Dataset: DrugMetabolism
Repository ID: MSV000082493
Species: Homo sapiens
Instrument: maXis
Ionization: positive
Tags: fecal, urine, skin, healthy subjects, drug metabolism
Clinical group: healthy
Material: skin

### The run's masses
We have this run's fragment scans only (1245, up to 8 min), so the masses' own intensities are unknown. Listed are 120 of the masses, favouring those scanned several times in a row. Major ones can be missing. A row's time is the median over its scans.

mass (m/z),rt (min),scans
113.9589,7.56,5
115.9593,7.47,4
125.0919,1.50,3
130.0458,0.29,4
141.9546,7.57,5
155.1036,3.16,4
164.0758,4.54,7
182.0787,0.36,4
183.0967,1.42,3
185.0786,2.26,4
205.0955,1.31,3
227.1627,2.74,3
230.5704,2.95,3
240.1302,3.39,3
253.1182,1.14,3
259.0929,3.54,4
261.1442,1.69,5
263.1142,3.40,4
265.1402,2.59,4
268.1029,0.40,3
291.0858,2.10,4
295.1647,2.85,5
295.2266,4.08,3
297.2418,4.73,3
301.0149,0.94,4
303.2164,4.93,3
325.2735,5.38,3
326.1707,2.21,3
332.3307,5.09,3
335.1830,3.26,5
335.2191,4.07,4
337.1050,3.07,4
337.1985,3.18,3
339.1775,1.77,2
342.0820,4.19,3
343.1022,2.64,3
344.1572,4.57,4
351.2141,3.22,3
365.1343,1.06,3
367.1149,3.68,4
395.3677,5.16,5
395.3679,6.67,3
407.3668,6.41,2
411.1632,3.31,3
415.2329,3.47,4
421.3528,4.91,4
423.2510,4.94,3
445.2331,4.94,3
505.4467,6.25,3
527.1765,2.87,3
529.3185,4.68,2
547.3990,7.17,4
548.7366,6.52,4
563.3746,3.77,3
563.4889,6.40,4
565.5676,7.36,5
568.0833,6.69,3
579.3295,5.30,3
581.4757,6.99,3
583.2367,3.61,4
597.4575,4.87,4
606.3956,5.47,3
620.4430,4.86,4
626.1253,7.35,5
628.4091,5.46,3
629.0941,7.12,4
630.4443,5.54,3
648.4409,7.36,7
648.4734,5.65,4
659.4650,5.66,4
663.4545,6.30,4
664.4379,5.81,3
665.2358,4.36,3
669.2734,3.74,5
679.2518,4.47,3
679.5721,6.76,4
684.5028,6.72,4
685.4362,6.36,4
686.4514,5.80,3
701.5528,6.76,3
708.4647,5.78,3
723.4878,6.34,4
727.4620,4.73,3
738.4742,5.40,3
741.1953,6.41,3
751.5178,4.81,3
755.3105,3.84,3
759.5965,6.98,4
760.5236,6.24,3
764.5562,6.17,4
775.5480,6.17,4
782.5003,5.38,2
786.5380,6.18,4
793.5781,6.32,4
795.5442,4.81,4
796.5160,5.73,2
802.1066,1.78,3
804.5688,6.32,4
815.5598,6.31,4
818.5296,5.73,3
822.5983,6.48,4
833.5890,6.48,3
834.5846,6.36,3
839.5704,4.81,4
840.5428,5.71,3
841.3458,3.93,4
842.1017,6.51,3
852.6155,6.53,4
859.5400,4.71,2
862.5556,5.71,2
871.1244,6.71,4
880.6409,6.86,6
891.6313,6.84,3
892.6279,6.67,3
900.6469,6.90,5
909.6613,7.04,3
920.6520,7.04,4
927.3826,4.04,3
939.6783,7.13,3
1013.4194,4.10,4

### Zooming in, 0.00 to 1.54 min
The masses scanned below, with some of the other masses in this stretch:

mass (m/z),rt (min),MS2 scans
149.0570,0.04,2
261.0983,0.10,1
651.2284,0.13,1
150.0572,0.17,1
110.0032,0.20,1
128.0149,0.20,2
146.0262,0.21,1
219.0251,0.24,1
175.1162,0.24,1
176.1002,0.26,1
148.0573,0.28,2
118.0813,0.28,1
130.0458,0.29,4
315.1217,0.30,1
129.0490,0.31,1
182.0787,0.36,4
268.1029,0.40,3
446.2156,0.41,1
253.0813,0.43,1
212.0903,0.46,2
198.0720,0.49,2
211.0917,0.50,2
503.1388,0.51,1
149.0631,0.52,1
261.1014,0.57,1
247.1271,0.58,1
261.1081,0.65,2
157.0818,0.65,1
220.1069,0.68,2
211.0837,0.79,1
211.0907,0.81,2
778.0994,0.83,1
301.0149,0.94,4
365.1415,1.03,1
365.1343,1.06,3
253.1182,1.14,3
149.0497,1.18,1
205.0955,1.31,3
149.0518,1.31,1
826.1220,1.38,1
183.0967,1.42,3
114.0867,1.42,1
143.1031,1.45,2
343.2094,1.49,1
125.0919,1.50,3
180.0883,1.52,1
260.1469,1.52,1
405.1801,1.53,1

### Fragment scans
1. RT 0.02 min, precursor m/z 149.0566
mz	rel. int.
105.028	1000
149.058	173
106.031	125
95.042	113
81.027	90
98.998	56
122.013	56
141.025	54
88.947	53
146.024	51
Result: Best ion formula, uncertain: C7H10NaO2+. This scan alone may not settle the call. Some main peaks are unassigned, so the spectrum may be mixed.

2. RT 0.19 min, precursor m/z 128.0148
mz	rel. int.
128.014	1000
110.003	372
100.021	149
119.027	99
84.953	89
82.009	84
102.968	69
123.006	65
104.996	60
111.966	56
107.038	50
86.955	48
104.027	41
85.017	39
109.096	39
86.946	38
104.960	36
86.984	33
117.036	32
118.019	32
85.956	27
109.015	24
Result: Mass differences fit H2O to 110.003, CH2O2 to 82.009.

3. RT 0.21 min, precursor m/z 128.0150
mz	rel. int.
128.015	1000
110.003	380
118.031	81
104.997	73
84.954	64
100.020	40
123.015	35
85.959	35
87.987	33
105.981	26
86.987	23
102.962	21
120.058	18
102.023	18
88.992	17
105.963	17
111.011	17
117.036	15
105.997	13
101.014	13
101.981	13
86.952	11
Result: The ion is C5H6NOS+. This scan alone may not settle the call.

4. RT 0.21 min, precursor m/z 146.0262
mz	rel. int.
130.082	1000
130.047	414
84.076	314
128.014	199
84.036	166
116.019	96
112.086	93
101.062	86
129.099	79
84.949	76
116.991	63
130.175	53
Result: Best ion formula, uncertain: C5H8NO2S+. This ion alone may not settle the call. Some main peaks are unassigned, so the spectrum may be mixed.

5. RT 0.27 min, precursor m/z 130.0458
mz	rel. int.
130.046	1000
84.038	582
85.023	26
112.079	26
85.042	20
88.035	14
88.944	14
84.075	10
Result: Best ion formula, uncertain: C3H9NNaO3+. This scan alone may not settle the call.

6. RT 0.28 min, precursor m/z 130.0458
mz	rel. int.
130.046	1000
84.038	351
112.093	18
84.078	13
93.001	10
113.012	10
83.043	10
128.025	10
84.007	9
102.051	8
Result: Best ion formula, uncertain: C3H9NNaO3+. This scan alone may not settle the call.

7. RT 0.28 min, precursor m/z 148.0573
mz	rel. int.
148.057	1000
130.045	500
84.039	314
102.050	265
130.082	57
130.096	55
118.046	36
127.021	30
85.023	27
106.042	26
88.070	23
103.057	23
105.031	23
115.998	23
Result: The ion is C3H11NNaO4+. This ion alone may not settle the call.

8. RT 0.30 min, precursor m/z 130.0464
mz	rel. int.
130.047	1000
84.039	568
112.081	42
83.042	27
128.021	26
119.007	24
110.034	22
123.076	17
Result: The ion is C3H9NNaO3+. This scan alone may not settle the call.

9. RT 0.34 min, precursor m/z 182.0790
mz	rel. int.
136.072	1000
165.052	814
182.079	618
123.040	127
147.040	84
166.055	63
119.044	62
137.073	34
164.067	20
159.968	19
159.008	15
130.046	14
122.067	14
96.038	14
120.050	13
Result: Best ion formula, uncertain: C9H12NO3+. This scan alone may not settle the call.

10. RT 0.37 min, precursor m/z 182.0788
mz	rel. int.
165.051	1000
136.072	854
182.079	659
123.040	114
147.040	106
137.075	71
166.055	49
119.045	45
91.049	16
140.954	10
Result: Best ion formula, uncertain: C7H13NNaO3+. This scan alone may not settle the call.
Peaks:
- 119.045 = C6H8NaO+
- 123.040 = C5H8NaO2+
- 136.072 = C6H11NNaO+
- 165.051 = C7H10NaO3+
- 182.079 = C7H13NNaO3+ (precursor)

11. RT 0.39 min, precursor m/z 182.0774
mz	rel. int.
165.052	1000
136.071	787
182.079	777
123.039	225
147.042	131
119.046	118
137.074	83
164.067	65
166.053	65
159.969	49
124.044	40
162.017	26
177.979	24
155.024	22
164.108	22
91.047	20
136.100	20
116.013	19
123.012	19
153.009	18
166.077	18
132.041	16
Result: Best ion formula, uncertain: C7H13NNaO3+. This scan alone may not settle the call.
Peaks:
- 119.046 = C6H8NaO+
- 136.071 = C6H11NNaO+
- 164.067 = C7H11NNaO2+
- 165.052 = C7H10NaO3+
- 182.079 = C7H13NNaO3+ (precursor)

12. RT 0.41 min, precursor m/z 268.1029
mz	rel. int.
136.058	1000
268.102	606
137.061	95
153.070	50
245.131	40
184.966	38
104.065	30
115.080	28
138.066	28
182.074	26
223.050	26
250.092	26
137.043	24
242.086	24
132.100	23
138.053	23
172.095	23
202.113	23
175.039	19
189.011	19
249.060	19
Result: [M+H]+ of C10H13N5O4, probably Adenosine, Nc1ncnc2c1ncn2C1OC(CO)C(O)C1O.
Ranked candidates for C10H13N5O4 [M+H]+:
- Adenosine, Nc1ncnc2c1ncn2C1OC(CO)C(O)C1O (0.79)
- something else (0.21)

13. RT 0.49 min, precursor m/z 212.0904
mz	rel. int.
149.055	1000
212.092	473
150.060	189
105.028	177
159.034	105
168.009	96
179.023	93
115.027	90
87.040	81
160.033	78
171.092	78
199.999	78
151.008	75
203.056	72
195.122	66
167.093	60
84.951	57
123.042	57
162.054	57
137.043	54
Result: Best ion formula, uncertain: C10H14NO4+. This scan alone may not settle the call. Some main peaks are unassigned, so the spectrum may be mixed.

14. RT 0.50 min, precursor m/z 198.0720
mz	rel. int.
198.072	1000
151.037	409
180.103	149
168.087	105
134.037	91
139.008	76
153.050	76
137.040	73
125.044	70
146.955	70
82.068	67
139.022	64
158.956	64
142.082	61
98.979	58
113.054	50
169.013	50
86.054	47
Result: Best ion formula, uncertain: C7H13NNaO4+. This scan alone may not settle the call.

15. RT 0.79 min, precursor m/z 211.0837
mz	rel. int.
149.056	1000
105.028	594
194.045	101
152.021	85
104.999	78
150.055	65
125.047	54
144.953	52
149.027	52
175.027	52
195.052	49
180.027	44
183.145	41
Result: Formula candidates: C8H11N4O3+ 0.09.

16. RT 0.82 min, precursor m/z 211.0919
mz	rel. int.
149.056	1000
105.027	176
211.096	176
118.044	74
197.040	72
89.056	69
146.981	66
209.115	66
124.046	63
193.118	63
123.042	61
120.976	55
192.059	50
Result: Best ion formula, uncertain: C9H16NaO4+. This scan alone may not settle the call.
Peaks:
- 149.056 = C7H10NaO2+
- 211.096 = C9H16NaO4+ (precursor)

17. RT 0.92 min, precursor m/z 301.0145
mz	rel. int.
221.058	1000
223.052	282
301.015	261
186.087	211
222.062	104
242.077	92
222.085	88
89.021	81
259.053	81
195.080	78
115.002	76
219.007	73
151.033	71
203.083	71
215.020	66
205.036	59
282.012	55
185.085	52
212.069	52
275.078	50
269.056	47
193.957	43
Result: Mass differences fit SO3 to 221.058. Fragments with one fitting formula: 115.002 C4H3O4+.

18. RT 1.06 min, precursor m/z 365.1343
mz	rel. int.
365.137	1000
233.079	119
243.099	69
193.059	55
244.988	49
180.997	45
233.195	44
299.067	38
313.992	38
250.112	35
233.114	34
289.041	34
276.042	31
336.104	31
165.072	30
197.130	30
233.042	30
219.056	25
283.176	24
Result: Best ion formula, uncertain: C20H22NaO5+. This ion alone may not settle the call.

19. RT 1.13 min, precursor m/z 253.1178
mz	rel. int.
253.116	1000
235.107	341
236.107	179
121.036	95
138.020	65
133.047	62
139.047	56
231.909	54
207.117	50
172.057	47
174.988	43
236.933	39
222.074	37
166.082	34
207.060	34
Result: Best ion formula, uncertain: C12H17N2O4+. This scan alone may not settle the call.

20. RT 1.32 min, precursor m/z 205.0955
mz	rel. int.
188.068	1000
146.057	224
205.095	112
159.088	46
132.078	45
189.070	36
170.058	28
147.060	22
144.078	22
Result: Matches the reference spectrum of Tryptophan. Formula C11H12N2O2, ion [M+H]+, structure NC(Cc1c[nH]c2ccccc12)C(=O)O. The spectrum does not separate it from O=C(O)CNCc1c[nH]c2ccccc12.
Peaks:
- 170.058 = C11H8NO+
- 188.068 = C11H10NO2+
- 205.095 = C11H13N2O2+ (precursor)

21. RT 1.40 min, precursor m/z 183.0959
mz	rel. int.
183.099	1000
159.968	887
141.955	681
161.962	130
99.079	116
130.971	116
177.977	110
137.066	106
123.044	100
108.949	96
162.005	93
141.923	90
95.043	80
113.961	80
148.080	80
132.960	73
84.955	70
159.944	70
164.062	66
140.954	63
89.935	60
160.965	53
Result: Reads as inorganic or metal-containing ion. This scan alone may not settle the call.

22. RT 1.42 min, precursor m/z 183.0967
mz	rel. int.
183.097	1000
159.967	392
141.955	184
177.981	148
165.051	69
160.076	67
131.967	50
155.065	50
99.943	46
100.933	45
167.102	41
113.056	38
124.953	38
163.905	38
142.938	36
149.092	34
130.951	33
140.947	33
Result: Reads as inorganic or metal-containing ion. This scan alone may not settle the call.

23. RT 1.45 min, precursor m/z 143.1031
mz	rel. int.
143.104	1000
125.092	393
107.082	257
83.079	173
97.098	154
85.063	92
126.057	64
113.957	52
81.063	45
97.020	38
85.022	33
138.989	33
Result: Best ion formula, uncertain: C6H16NaO2+. This ion alone may not settle the call.
Peaks:
- 125.092 = C6H14NaO+
- 143.104 = C6H16NaO2+ (precursor)

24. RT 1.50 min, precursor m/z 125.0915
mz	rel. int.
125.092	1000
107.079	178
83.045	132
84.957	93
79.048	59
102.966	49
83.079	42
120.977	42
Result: Mass differences fit C3H6 to 83.045, C2H6O to 79.048.

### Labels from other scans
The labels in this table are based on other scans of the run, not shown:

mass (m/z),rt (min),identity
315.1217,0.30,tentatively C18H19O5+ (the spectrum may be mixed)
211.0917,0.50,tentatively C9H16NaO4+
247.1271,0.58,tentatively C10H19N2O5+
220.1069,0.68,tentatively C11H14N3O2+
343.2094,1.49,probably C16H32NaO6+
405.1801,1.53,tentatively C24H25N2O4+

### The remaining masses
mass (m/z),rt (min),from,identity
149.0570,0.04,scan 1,tentatively C7H10NaO2+ (the spectrum may be mixed)
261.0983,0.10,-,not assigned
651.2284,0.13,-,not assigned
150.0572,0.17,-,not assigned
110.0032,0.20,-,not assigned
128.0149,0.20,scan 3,probably C5H6NOS+
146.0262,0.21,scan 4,tentatively C5H8NO2S+ (the spectrum may be mixed)
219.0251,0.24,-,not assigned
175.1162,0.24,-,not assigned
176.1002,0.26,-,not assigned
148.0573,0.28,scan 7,probably C3H11NNaO4+
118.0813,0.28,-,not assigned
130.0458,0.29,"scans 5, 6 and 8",tentatively C3H9NNaO3+
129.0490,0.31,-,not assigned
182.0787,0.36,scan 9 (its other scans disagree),tentatively C9H12NO3+
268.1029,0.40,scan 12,"likely Adenosine, C10H13N5O4 [M+H]+"
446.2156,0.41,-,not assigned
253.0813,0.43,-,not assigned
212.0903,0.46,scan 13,tentatively C10H14NO4+ (the spectrum may be mixed)
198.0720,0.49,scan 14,tentatively C7H13NNaO4+
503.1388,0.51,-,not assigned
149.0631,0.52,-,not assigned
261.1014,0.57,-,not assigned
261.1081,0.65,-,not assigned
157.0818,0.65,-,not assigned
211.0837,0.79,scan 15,not assigned
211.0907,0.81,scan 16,tentatively C9H16NaO4+
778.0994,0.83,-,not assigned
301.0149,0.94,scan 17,not assigned
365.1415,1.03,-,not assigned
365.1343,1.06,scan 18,tentatively C20H22NaO5+
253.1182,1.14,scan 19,tentatively C12H17N2O4+
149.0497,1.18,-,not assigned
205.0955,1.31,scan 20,"putatively Tryptophan or an isomer, C11H12N2O2 [M+H]+"
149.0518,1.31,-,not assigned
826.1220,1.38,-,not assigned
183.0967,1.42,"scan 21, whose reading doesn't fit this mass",not assigned
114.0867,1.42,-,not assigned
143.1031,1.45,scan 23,tentatively C6H16NaO2+
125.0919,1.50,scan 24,not assigned
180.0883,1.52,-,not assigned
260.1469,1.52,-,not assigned